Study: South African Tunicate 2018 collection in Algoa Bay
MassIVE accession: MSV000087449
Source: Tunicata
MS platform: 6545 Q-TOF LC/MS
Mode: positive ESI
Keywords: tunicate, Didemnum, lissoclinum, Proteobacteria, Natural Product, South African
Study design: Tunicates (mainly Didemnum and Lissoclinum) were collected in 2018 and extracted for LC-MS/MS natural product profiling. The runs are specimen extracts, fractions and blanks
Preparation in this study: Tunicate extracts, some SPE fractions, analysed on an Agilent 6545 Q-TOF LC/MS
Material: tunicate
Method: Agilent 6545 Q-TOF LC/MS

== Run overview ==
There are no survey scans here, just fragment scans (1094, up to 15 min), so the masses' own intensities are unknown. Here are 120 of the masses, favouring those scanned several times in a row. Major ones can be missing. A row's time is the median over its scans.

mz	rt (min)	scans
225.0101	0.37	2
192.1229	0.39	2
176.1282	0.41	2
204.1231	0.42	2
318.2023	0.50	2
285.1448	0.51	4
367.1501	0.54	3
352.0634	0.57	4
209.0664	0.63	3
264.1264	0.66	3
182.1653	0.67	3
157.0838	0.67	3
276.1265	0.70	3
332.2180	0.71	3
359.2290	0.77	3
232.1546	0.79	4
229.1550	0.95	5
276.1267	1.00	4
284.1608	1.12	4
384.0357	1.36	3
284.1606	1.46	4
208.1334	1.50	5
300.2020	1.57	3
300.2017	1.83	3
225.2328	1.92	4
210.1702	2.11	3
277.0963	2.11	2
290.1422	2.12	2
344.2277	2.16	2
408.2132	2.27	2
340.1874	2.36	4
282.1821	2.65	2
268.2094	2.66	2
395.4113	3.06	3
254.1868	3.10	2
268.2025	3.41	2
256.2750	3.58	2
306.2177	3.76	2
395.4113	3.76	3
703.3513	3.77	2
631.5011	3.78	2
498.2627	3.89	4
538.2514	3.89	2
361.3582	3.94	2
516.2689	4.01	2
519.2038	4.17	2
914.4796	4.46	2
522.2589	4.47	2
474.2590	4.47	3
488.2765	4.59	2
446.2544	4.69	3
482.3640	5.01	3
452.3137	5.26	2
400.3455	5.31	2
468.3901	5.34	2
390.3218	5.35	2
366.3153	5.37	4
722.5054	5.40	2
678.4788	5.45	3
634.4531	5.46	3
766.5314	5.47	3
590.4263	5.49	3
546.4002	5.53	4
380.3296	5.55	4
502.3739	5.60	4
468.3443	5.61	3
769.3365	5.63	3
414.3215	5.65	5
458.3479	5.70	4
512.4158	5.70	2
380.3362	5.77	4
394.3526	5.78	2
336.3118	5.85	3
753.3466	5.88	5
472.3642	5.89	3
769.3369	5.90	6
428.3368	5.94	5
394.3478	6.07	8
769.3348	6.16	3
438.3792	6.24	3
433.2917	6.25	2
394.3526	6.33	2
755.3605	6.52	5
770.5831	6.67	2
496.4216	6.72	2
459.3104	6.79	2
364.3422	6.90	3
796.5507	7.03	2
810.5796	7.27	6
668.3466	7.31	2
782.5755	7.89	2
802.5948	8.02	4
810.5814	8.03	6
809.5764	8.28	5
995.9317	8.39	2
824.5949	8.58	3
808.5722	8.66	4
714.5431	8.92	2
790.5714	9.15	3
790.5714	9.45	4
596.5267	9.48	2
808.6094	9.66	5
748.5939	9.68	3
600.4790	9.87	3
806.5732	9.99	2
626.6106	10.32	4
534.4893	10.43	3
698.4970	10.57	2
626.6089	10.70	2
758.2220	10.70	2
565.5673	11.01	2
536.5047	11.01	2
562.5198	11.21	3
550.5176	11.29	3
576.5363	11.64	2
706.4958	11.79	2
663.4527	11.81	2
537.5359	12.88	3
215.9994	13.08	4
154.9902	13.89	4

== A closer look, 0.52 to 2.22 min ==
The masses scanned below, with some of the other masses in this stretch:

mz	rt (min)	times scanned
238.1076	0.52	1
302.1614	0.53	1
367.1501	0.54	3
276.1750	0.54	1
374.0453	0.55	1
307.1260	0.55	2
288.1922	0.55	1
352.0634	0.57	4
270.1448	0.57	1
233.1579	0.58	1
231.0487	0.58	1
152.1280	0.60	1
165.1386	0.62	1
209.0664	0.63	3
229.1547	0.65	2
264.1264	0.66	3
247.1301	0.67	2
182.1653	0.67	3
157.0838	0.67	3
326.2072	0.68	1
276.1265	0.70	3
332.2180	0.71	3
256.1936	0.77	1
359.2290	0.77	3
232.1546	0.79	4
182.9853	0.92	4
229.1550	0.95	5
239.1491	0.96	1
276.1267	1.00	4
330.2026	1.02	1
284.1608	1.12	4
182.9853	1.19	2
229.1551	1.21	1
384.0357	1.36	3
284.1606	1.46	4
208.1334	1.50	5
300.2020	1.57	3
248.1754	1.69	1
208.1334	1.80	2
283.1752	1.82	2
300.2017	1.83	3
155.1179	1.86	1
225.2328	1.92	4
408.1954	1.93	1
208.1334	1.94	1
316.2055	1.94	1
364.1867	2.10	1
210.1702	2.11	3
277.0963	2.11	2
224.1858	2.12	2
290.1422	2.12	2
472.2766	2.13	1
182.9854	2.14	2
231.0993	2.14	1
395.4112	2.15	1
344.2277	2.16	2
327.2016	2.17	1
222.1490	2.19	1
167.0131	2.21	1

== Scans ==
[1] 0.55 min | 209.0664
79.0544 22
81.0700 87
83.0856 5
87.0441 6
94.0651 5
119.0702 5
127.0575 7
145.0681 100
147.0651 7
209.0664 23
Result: Tentative composition C8H17O2S2+.
Annotated peaks: m/z 209.0664 C8H17O2S2+ (precursor) | m/z 145.0681 C7H13OS+ | m/z 127.0575 C7H11S+ | m/z 87.0441 C4H7O2+ | m/z 83.0856 C6H11+ | m/z 81.0700 C6H9+ | m/z 79.0544 C6H7+

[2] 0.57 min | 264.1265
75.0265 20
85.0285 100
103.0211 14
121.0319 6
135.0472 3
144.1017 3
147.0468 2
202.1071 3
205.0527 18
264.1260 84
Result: The ion is C11H22NO4S+. Class: Fatty Acyls.
Annotated peaks: m/z 264.1260 C11H22NO4S+ (precursor) | m/z 205.0527 C8H13O4S+ | m/z 121.0319 C4H9O2S+ | m/z 103.0211 C4H7OS+ | m/z 85.0285 C4H5O2+ | m/z 75.0265 C3H7S+

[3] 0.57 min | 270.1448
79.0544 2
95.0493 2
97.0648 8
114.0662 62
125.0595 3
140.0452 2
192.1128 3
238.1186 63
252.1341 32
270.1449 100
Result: C12H20N3O4+; most likely C12H19N3O4 as [M+H]+. No structure assigned.
Annotated peaks: m/z 270.1449 C12H20N3O4+ (precursor) | m/z 252.1341 C12H18N3O3+ | m/z 238.1186 C11H16N3O3+ | m/z 192.1128 C10H14N3O+ | m/z 125.0595 C7H9O2+ | m/z 114.0662 C4H8N3O+ | m/z 97.0648 C6H9O+

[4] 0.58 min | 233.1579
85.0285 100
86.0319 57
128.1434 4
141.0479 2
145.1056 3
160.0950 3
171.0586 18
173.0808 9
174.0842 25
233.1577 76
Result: The ion is C11H22NO4+. The selected precursor is its M+1 isotope peak.

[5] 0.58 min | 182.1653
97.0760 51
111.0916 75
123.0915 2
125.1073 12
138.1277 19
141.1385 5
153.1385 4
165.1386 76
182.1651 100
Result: C10H20N3+; most likely C10H19N3 as [M+H]+. No structure assigned.
Annotated peaks: m/z 182.1651 C10H20N3+ (precursor) | m/z 165.1386 C10H17N2+ | m/z 153.1385 C9H17N2+ | m/z 141.1385 C8H17N2+ | m/z 138.1277 C9H16N+ | m/z 125.1073 C7H13N2+ | m/z 111.0916 C6H11N2+ | m/z 97.0760 C5H9N2+

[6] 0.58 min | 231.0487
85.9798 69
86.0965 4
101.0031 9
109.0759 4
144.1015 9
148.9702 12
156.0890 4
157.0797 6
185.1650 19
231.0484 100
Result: Likely inorganic or metal-containing ion.

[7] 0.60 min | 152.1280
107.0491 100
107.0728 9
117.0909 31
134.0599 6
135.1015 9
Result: C6H18NO3+; most likely C6H14O3 as [M+NH4]+. No structure assigned.

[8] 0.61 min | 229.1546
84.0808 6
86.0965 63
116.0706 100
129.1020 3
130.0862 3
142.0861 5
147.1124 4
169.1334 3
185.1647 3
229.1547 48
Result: Tentatively H-Ile-Pro-OH, CCC(C)C(N)C(=O)N1CCCC1C(=O)O or a related isomer (C11H20N2O3, [M+H]+).
Annotated peaks: m/z 229.1547 C11H21N2O3+ (precursor) | m/z 142.0861 C7H12NO2+ | m/z 116.0706 C5H10NO2+ | m/z 86.0965 C5H12N+ | m/z 84.0808 C5H10N+
Possible structures for C11H20N2O3 [M+H]+ (probability): H-Ile-Pro-OH, CCC(C)C(N)C(=O)N1CCCC1C(=O)O: 18% | Leucylproline, CC(C)CC(N)C(=O)N1CCCC1C(=O)O: 14% | something else: 68%

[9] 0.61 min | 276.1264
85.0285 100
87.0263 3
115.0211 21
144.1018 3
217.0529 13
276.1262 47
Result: Tentative composition C12H22NO4S+.
Annotated peaks: m/z 276.1262 C12H22NO4S+ (precursor) | m/z 217.0529 C9H13O4S+ | m/z 115.0211 C5H7OS+ | m/z 85.0285 C4H5O2+

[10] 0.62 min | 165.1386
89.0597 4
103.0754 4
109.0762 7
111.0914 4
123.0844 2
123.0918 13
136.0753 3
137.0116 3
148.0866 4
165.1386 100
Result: Appears at about the same time as scan 5, and together they fit one molecule, C10H19N3, as [M+H]+ there and [M+H-NH3]+ here. So this ion is probably C10H17N2+.
Annotated peaks: m/z 165.1386 C10H17N2+ (precursor) | m/z 123.0918 C7H11N2+ | m/z 111.0914 C6H11N2+ | m/z 109.0762 C6H9N2+
Possible structures for C10H16N2 [M+H]+ (probability): 2-Butyl-3,5-dimethylpyrazine, CCCCc1ncc(C)nc1C: 19% | 3-Butyl-2,5-dimethylpyrazine, CCCCc1nc(C)cnc1C: 10% | 4,5-dimethyl-2-methylidene-1-propan-2-ylpyrimidine, C=C1N=C(C)C(C)=CN1C(C)C: 4% | 1-(cyclopropylmethyl)-5-propylimidazole, CCCc1cncn1CC1CC1: 4% | something else: 63%

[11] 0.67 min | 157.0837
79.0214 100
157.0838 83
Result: Elutes with scan 7, and the two masses fit one molecule, C6H14O3, as [M+NH4]+ there and [M+Na]+ here. The ion is then C6H14NaO3+.

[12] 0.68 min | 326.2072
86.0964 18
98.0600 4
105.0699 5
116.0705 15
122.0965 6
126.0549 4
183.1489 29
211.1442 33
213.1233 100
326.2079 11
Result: C16H28N3O4+; most likely C16H27N3O4 as [M+H]+. No structure assigned. Class: Polypeptides.
Annotated peaks: m/z 326.2079 C16H28N3O4+ (precursor) | m/z 213.1233 C10H17N2O3+ | m/z 211.1442 C11H19N2O2+ | m/z 183.1489 C10H19N2O+ | m/z 122.0965 C8H12N+ | m/z 116.0705 C5H10NO2+ | m/z 105.0699 C8H9+ | m/z 86.0964 C5H12N+
Possible structures for C16H27N3O4 [M+H]+ (probability): Ile-Pro-Pro, CCC(C)C(N)C(=O)N1CCCC1C(=O)N1CCCC1C(=O)O: 47% | Leu-Pro-Pro, CC(C)CC(N)C(=O)N1CCCC1C(=O)N1CCCC1C(=O)O: 32% | something else: 21%

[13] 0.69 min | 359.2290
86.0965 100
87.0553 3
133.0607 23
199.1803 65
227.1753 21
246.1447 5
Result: Tentatively Ile-Leu-Asn, CCC(C)C(N)C(=O)NC(CC(C)C)C(=O)NC(CC(N)=O)C(=O)O or a related isomer (C16H30N4O5, [M+H]+). Class: Polypeptides.
Annotated peaks: m/z 246.1447 C10H20N3O4+ | m/z 227.1753 C12H23N2O2+ | m/z 199.1803 C11H23N2O+ | m/z 133.0607 C4H9N2O3+ | m/z 86.0965 C5H12N+
Possible structures for C16H30N4O5 [M+H]+ (probability): Ile-Leu-Asn, CCC(C)C(N)C(=O)NC(CC(C)C)C(=O)NC(CC(N)=O)C(=O)O: 11% | Leu-Leu-Asn, CC(C)CC(N)C(=O)NC(CC(C)C)C(=O)NC(CC(N)=O)C(=O)O: 6% | Leu-Ile-Asn, CCC(C)C(NC(=O)C(N)CC(C)C)C(=O)NC(CC(N)=O)C(=O)O: 5% | Ile-Ile-Asn, CCC(C)C(N)C(=O)NC(C(=O)NC(CC(N)=O)C(=O)O)C(C)CC: 5% | something else: 73%

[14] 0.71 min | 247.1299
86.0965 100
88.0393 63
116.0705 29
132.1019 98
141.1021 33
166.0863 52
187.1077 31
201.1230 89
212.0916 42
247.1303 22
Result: C10H18N2O5, [M+H]+: aspartylleucine or an isomer (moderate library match). CC(C)CC(NC(=O)C(N)CC(=O)O)C(=O)O.
Annotated peaks: m/z 247.1303 C10H19N2O5+ (precursor) | m/z 212.0916 C10H14NO4+ | m/z 201.1230 C9H17N2O3+ | m/z 187.1077 C8H15N2O3+ | m/z 166.0863 C9H12NO2+ | m/z 141.1021 C7H13N2O+ | m/z 132.1019 C6H14NO2+ | m/z 116.0705 C5H10NO2+ | m/z 88.0393 C3H6NO2+ | m/z 86.0965 C5H12N+

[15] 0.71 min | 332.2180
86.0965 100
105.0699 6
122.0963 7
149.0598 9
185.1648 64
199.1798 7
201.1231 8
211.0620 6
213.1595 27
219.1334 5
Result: C15H30N3O5+; most likely C15H29N3O5 as [M+H]+. No structure assigned.
Annotated peaks: m/z 219.1334 C9H19N2O4+ | m/z 213.1595 C11H21N2O2+ | m/z 201.1231 C9H17N2O3+ | m/z 199.1798 C11H23N2O+ | m/z 185.1648 C10H21N2O+ | m/z 149.0598 C9H9O2+ | m/z 122.0963 C8H12N+ | m/z 105.0699 C8H9+ | m/z 86.0965 C5H12N+
Possible structures for C15H29N3O5 [M+H]+ (probability): Leu-Val-Thr, CC(C)CC(N)C(=O)NC(C(=O)NC(C(=O)O)C(C)O)C(C)C: 9% | Val-Leu-Thr, CC(C)CC(NC(=O)C(N)C(C)C)C(=O)NC(C(=O)O)C(C)O: 5% | Ile-Val-Thr, CCC(C)C(N)C(=O)NC(C(=O)NC(C(=O)O)C(C)O)C(C)C: 4% | something else: 82%

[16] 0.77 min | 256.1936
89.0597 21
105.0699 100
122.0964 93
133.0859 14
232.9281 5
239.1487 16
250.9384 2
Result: No confident match or formula.

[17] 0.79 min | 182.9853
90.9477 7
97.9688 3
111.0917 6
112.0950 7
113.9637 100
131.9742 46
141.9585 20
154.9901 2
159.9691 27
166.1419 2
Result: Likely inorganic or metal-containing ion.

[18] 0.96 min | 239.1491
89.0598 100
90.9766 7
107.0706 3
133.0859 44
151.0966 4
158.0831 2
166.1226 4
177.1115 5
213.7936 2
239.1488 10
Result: [M+H]+ of C10H22O6, probably pentaethylene glycol, OCCOCCOCCOCCOCCO. Class: Organooxygen compounds.
Annotated peaks: m/z 239.1488 C10H23O6+ (precursor) | m/z 177.1115 C8H17O4+ (*CCOCCOCCOCCO) | m/z 133.0859 C6H13O3+ (*CCOCCOCCO) | m/z 89.0598 C4H9O2+ (*CCOCCO)
Possible structures for C10H22O6 [M+H]+ (probability): pentaethylene glycol, OCCOCCOCCOCCOCCO: 89% | something else: 11%

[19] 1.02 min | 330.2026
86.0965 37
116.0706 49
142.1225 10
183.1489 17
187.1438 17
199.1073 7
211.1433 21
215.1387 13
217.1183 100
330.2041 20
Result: Tentatively Ile-Thr-Pro, CCC(C)C(N)C(=O)NC(C(=O)N1CCCC1C(=O)O)C(C)O or a related isomer (C15H27N3O5, [M+H]+). Class: Carboxylic acids and derivatives.
Annotated peaks: m/z 330.2041 C15H28N3O5+ (precursor) | m/z 217.1183 C9H17N2O4+ | m/z 215.1387 C10H19N2O3+ | m/z 211.1433 C11H19N2O2+ | m/z 199.1073 C9H15N2O3+ | m/z 187.1438 C9H19N2O2+ | m/z 183.1489 C10H19N2O+ | m/z 142.1225 C8H16NO+ | m/z 116.0706 C5H10NO2+ | m/z 86.0965 C5H12N+
Possible structures for C15H27N3O5 [M+H]+ (probability): Ile-Thr-Pro, CCC(C)C(N)C(=O)NC(C(=O)N1CCCC1C(=O)O)C(C)O: 25% | Leu-Thr-Pro, CC(C)CC(N)C(=O)NC(C(=O)N1CCCC1C(=O)O)C(C)O: 13% | something else: 62%

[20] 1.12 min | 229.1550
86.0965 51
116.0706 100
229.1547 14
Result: C11H21N2O3+; most likely C11H20N2O3 as [M+H]+. No structure assigned. Class: Carboxylic acids and derivatives.
Annotated peaks: m/z 229.1547 C11H21N2O3+ (precursor) | m/z 116.0706 C5H10NO2+ | m/z 86.0965 C5H12N+
Possible structures for C11H20N2O3 [M+H]+ (probability): H-Ile-Pro-OH, CCC(C)C(N)C(=O)N1CCCC1C(=O)O: 29% | Leucylproline, CC(C)CC(N)C(=O)N1CCCC1C(=O)O: 17% | something else: 54%

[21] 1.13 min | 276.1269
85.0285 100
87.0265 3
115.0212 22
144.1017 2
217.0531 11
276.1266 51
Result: Tentative composition C12H22NO4S+.
Annotated peaks: m/z 276.1266 C12H22NO4S+ (precursor) | m/z 217.0531 C9H13O4S+ | m/z 115.0212 C5H7OS+ | m/z 85.0285 C4H5O2+

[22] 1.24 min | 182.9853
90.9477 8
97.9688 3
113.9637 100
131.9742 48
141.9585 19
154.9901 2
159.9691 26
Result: Likely inorganic or metal-containing ion.

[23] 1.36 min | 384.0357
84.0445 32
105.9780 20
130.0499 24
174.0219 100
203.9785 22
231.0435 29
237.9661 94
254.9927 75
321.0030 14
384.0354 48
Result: Tentative composition C11H18N3O6S3+.
Annotated peaks: m/z 384.0354 C11H18N3O6S3+ (precursor) | m/z 321.0030 C10H13N2O4S3+ | m/z 254.9927 C6H11N2O3S3+ | m/z 237.9661 C6H8NO3S3+ | m/z 231.0435 C8H11N2O4S+ | m/z 203.9785 C6H6NO3S2+ | m/z 174.0219 C6H8NO3S+ | m/z 130.0499 C5H8NO3+ | m/z 84.0445 C4H6NO+
Possible structures for C11H19N3O7S3 [M+H-H2O]+ (probability): NC(CCC(=O)NC(CSSSCC(N)C(=O)O)C(=O)O)C(=O)O (in silico): 9% | NC(CSSSCC(N)C(=O)NC(CCC(=O)O)C(=O)O)C(=O)O (in silico): 8% | something else: 83%

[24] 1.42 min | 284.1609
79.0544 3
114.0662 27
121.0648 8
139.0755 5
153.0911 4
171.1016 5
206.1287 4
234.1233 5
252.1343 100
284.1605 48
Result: C13H22N3O4+; most likely C13H21N3O4 as [M+H]+. No structure assigned.
Annotated peaks: m/z 284.1605 C13H22N3O4+ (precursor) | m/z 252.1343 C12H18N3O3+ | m/z 234.1233 C12H16N3O2+ | m/z 171.1016 C9H15O3+ | m/z 139.0755 C8H11O2+ | m/z 121.0648 C8H9O+ | m/z 114.0662 C4H8N3O+

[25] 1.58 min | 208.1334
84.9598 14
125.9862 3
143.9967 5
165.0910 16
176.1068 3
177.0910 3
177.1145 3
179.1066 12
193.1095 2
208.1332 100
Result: The ion is C12H18NO2+.
Annotated peaks: m/z 208.1332 C12H18NO2+ (precursor) | m/z 193.1095 C11H15NO2+• | m/z 179.1066 C11H15O2+ | m/z 177.0910 C11H13O2+ | m/z 176.1068 C11H14NO+ | m/z 165.0910 C10H13O2+

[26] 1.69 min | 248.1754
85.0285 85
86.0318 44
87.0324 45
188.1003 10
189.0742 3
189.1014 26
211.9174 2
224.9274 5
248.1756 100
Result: Precursor loses C3H9N to 189.1014.

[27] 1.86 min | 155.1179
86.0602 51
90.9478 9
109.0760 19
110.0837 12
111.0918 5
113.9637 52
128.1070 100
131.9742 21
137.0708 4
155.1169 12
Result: C8H15N2O+; most likely C8H14N2O as [M+H]+. No structure assigned.
Annotated peaks: m/z 155.1169 C8H15N2O+ (precursor) | m/z 128.1070 C7H14NO+ | m/z 111.0918 C6H11N2+ | m/z 109.0760 C6H9N2+ | m/z 86.0602 C4H8NO+
Possible structures for C8H14N2O [M+H]+ (probability): 4-propan-2-ylmorpholine-3-carbonitrile, CC(C)N1CCOCC1C#N: 14% | 2-methyl-2-morpholin-4-ylpropanenitrile, CC(C)(C#N)N1CCOCC1: 3% | something else: 83%

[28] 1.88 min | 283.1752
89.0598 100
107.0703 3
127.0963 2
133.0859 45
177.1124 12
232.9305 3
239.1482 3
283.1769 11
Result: [M+H]+ of C12H26O7, probably Hexaethylene glycol, OCCOCCOCCOCCOCCOCCO. Class: Organooxygen compounds.
Annotated peaks: m/z 283.1769 C12H27O7+ (precursor) | m/z 177.1124 C8H17O4+ (*CCOCCOCCOCCO) | m/z 133.0859 C6H13O3+ (*CCOCCOCCO) | m/z 89.0598 C4H9O2+ (*CCOCCO)
Possible structures for C12H26O7 [M+H]+ (probability): Hexaethylene glycol, OCCOCCOCCOCCOCCOCCO: 83% | something else: 17%

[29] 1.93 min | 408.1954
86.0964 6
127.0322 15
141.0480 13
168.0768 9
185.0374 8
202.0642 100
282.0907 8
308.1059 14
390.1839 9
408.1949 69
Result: Low-mass fragments fit 86.0964 C5H12N+. Formula candidates: C20H30N3O4S+, score 0.49.

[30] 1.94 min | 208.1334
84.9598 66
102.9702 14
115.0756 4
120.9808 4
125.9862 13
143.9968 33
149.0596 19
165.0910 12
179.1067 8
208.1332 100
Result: The ion is C12H18NO2+.

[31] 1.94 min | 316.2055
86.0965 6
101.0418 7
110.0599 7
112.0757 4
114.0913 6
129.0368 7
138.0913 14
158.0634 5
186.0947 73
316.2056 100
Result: Tentative composition C15H30N3O2S+.
Annotated peaks: m/z 316.2056 C15H30N3O2S+ (precursor) | m/z 186.0947 C9H16NOS+ | m/z 158.0634 C7H12NOS+ | m/z 138.0913 C8H12NO+ | m/z 129.0368 C6H9OS+ | m/z 114.0913 C6H12NO+ | m/z 112.0757 C6H10NO+ | m/z 110.0599 C6H8NO+ | m/z 101.0418 C5H9S+ | m/z 86.0965 C5H12N+

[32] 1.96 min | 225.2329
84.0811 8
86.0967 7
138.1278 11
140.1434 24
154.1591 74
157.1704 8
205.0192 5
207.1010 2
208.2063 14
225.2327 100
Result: C14H29N2+; most likely C14H28N2 as [M+H]+. No structure assigned.
Annotated peaks: m/z 225.2327 C14H29N2+ (precursor) | m/z 208.2063 C14H26N+ | m/z 157.1704 C9H21N2+ | m/z 154.1591 C10H20N+ | m/z 140.1434 C9H18N+ | m/z 138.1278 C9H16N+ | m/z 86.0967 C5H12N+ | m/z 84.0811 C5H10N+

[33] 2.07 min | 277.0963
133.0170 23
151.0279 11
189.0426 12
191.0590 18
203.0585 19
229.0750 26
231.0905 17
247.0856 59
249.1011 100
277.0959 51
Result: Reads as calcium adduct ion (CaC10H21O6+).

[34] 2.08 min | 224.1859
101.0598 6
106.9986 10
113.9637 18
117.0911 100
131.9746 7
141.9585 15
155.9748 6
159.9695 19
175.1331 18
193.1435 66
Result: C10H26NO4+; most likely C10H22O4 as [M+NH4]+. No structure assigned.
Annotated peaks: m/z 193.1435 C9H21O4+ | m/z 175.1331 C9H19O3+ | m/z 117.0911 C6H13O2+ | m/z 101.0598 C5H9O2+

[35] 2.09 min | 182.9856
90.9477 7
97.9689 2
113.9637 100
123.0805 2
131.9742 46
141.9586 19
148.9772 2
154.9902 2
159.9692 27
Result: Likely inorganic or metal-containing ion.

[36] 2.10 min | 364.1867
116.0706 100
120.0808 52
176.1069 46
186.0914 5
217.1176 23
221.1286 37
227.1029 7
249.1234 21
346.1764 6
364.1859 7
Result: Likely Phe-Thr-Pro, CC(O)C(NC(=O)C(N)Cc1ccccc1)C(=O)N1CCCC1C(=O)O or a close isomer (C18H25N3O5, [M+H]+). Class: Carboxylic acids and derivatives.
Annotated peaks: m/z 364.1859 C18H26N3O5+ (precursor) | m/z 346.1764 C18H24N3O4+ | m/z 249.1234 C13H17N2O3+ | m/z 227.1029 C10H15N2O4+ | m/z 221.1286 C12H17N2O2+ | m/z 217.1176 C9H17N2O4+ | m/z 186.0914 C12H12NO+ | m/z 176.1069 C11H14NO+ | m/z 120.0808 C8H10N+ | m/z 116.0706 C5H10NO2+

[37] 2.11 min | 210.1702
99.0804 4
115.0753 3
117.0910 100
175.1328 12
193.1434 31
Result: C9H24NO4+; most likely C9H20O4 as [M+NH4]+. No structure assigned. Class: Organooxygen compounds.
Annotated peaks: m/z 193.1434 C9H21O4+ | m/z 175.1328 C9H19O3+ | m/z 117.0910 C6H13O2+ | m/z 99.0804 C6H11O+
Possible structures for C9H20O4 [M+NH4]+ (probability): 1-[2-(2-hydroxypropoxy)propoxy]propan-2-ol, CC(O)COCC(C)OCC(C)O: 12% | 3-[3-(3-hydroxypropoxy)propoxy]propan-1-ol, OCCCOCCCOCCCO: 8% | something else: 80%

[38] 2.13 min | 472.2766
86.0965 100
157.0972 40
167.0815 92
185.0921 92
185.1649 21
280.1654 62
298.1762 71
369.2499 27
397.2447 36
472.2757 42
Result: C21H38N5O7+; most likely C21H37N5O7 as [M+H]+. No structure assigned.
Annotated peaks: m/z 472.2757 C21H38N5O7+ (precursor) | m/z 397.2447 C19H33N4O5+ | m/z 369.2499 C18H33N4O4+ | m/z 298.1762 C14H24N3O4+ | m/z 280.1654 C14H22N3O3+ | m/z 185.1649 C10H21N2O+ | m/z 185.0921 C8H13N2O3+ | m/z 167.0815 C8H11N2O2+ | m/z 157.0972 C7H13N2O2+ | m/z 86.0965 C5H12N+

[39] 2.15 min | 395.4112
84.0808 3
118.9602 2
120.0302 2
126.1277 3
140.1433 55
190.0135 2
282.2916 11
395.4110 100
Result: [M+H]+ of C24H50N4, probably HALS: 61260-55-7, CC1(C)CC(NCCCCCCNC2CC(C)(C)NC(C)(C)C2)CC(C)(C)N1.
Annotated peaks: m/z 395.4110 C24H51N4+ (precursor) | m/z 282.2916 C17H36N3+ | m/z 140.1433 C9H18N+ (*C1CC(C)(C)NC(C)(C)C1) | m/z 126.1277 C8H16N+ | m/z 84.0808 C5H10N+ tetrahydropyridinium (piperidine type)
Possible structures for C24H50N4 [M+H]+ (probability): HALS: 61260-55-7, CC1(C)CC(NCCCCCCNC2CC(C)(C)NC(C)(C)C2)CC(C)(C)N1: 74% | CC1NC(C)(C)CC(NCCCCCCNC2CC(C)(C)NC(C)C2C)C1C: 5% | something else: 21%

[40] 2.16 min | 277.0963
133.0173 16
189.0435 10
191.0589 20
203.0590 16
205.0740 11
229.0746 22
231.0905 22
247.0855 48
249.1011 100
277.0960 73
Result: Reads as calcium adduct ion (CaC10H21O6+).

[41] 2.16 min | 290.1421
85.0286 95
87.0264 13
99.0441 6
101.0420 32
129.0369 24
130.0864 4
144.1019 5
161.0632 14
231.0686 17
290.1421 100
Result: The ion is C13H24NO4S+. Class: Fatty Acyls.
Annotated peaks: m/z 290.1421 C13H24NO4S+ (precursor) | m/z 231.0686 C10H15O4S+ | m/z 161.0632 C7H13O2S+ | m/z 144.1019 C7H14NO2+ | m/z 130.0864 C6H12NO2+ | m/z 129.0369 C6H9OS+ | m/z 101.0420 C5H9S+ | m/z 99.0441 C5H7O2+ | m/z 87.0264 C4H7S+ | m/z 85.0286 C4H5O2+

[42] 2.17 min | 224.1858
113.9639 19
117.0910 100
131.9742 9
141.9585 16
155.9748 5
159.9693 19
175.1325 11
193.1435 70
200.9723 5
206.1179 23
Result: C10H26NO4+; most likely C10H22O4 as [M+NH4]+. No structure assigned.
Annotated peaks: m/z 193.1435 C9H21O4+ | m/z 175.1325 C9H19O3+ | m/z 117.0910 C6H13O2+

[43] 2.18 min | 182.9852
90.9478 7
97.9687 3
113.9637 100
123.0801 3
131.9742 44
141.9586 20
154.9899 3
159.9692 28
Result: Likely inorganic or metal-containing ion.

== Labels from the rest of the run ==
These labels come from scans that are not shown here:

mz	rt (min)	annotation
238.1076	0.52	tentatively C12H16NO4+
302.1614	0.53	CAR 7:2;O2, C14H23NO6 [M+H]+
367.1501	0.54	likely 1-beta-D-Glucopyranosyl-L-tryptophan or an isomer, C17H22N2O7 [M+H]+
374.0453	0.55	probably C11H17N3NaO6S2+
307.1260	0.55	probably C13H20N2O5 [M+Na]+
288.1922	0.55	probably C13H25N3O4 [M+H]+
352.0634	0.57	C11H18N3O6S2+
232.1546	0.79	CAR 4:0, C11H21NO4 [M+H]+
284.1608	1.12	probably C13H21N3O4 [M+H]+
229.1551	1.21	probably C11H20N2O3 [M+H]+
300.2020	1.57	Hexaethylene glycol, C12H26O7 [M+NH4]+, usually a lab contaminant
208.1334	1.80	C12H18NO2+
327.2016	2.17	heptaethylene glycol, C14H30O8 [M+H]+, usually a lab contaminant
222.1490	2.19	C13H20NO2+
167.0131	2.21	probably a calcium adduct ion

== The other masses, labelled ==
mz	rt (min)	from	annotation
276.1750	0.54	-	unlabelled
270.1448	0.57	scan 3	probably C12H19N3O4 [M+H]+
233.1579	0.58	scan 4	perhaps an isotope peak of C11H22NO4+
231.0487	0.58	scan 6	probably an inorganic or metal-containing ion
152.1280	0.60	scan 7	probably C6H14O3 [M+NH4]+
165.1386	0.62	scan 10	probably C10H16N2 [M+H]+
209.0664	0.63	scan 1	tentatively C8H17O2S2+
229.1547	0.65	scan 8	tentatively H-Ile-Pro-OH or an isomer, C11H20N2O3 [M+H]+
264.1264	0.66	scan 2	C11H22NO4S+
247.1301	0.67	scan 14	tentatively aspartylleucine or an isomer, C10H18N2O5 [M+H]+
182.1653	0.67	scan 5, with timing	probably [M+NH4]+ of the molecule that gives 165.1386 (C10H16N2)
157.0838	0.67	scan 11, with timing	probably [M+Na]+ of the molecule that gives 152.1280 (C6H14O3)
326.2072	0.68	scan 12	probably C16H27N3O4 [M+H]+
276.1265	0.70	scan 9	tentatively C12H22NO4S+
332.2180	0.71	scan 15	probably C15H29N3O5 [M+H]+
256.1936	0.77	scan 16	unlabelled
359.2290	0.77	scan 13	tentatively Ile-Leu-Asn or an isomer, C16H30N4O5 [M+H]+
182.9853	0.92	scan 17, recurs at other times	probably an inorganic or metal-containing ion (perhaps background, or a peak's tail)
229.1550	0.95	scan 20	probably C11H20N2O3 [M+H]+
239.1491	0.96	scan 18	likely pentaethylene glycol, C10H22O6 [M+H]+, usually a lab contaminant
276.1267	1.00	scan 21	tentatively C12H22NO4S+
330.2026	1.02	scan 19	tentatively Ile-Thr-Pro or an isomer, C15H27N3O5 [M+H]+
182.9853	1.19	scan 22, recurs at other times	probably an inorganic or metal-containing ion (perhaps background, or a peak's tail)
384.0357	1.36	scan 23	tentatively C11H18N3O6S3+
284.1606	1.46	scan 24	probably C13H21N3O4 [M+H]+
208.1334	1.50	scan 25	C12H18NO2+
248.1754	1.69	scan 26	unlabelled
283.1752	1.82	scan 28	likely Hexaethylene glycol, C12H26O7 [M+H]+, usually a lab contaminant
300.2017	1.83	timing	probably [M+NH4]+ of the molecule that gives 283.1752 (likely Hexaethylene glycol), usually a lab contaminant
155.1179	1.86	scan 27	probably C8H14N2O [M+H]+
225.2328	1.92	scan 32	probably C14H28N2 [M+H]+
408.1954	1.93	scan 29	unlabelled
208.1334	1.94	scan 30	probably C12H18NO2+
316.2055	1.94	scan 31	tentatively C15H30N3O2S+
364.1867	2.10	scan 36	likely Phe-Thr-Pro or an isomer, C18H25N3O5 [M+H]+
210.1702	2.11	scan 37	probably C9H20O4 [M+NH4]+
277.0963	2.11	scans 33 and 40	probably a calcium adduct ion
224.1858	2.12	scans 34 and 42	probably C10H22O4 [M+NH4]+
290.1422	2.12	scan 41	C13H24NO4S+
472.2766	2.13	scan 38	probably C21H37N5O7 [M+H]+
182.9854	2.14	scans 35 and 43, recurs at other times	probably an inorganic or metal-containing ion (perhaps background, or a peak's tail)
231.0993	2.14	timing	probably [M+K]+ of the molecule that gives 210.1702 (C9H20O4)
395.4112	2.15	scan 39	likely HALS: 61260-55-7, C24H50N4 [M+H]+, usually a lab contaminant
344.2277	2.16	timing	probably [M+NH4]+ of the molecule that gives 327.2016 (heptaethylene glycol), usually a lab contaminant

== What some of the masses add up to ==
- At 0.60 min, 2 masses probably come from one molecule, C6H14O3: 152.1280 [M+NH4]+ and 157.0838 [M+Na]+.
- At 0.62 min, 2 masses probably come from one molecule, C10H16N2: 165.1386 [M+H]+ and 182.1653 [M+NH4]+.
- At 1.82 min, 2 masses probably come from one molecule, likely Hexaethylene glycol (C12H26O7), usually a lab contaminant: 283.1752 [M+H]+ and 300.2017 [M+NH4]+.
- At 2.11 min, 2 masses probably come from one molecule, C9H20O4: 210.1702 [M+NH4]+ and 231.0993 [M+K]+.
- At 2.17 min, 2 masses probably come from one molecule, heptaethylene glycol (C14H30O8), usually a lab contaminant: 327.2016 [M+H]+ and 344.2277 [M+NH4]+.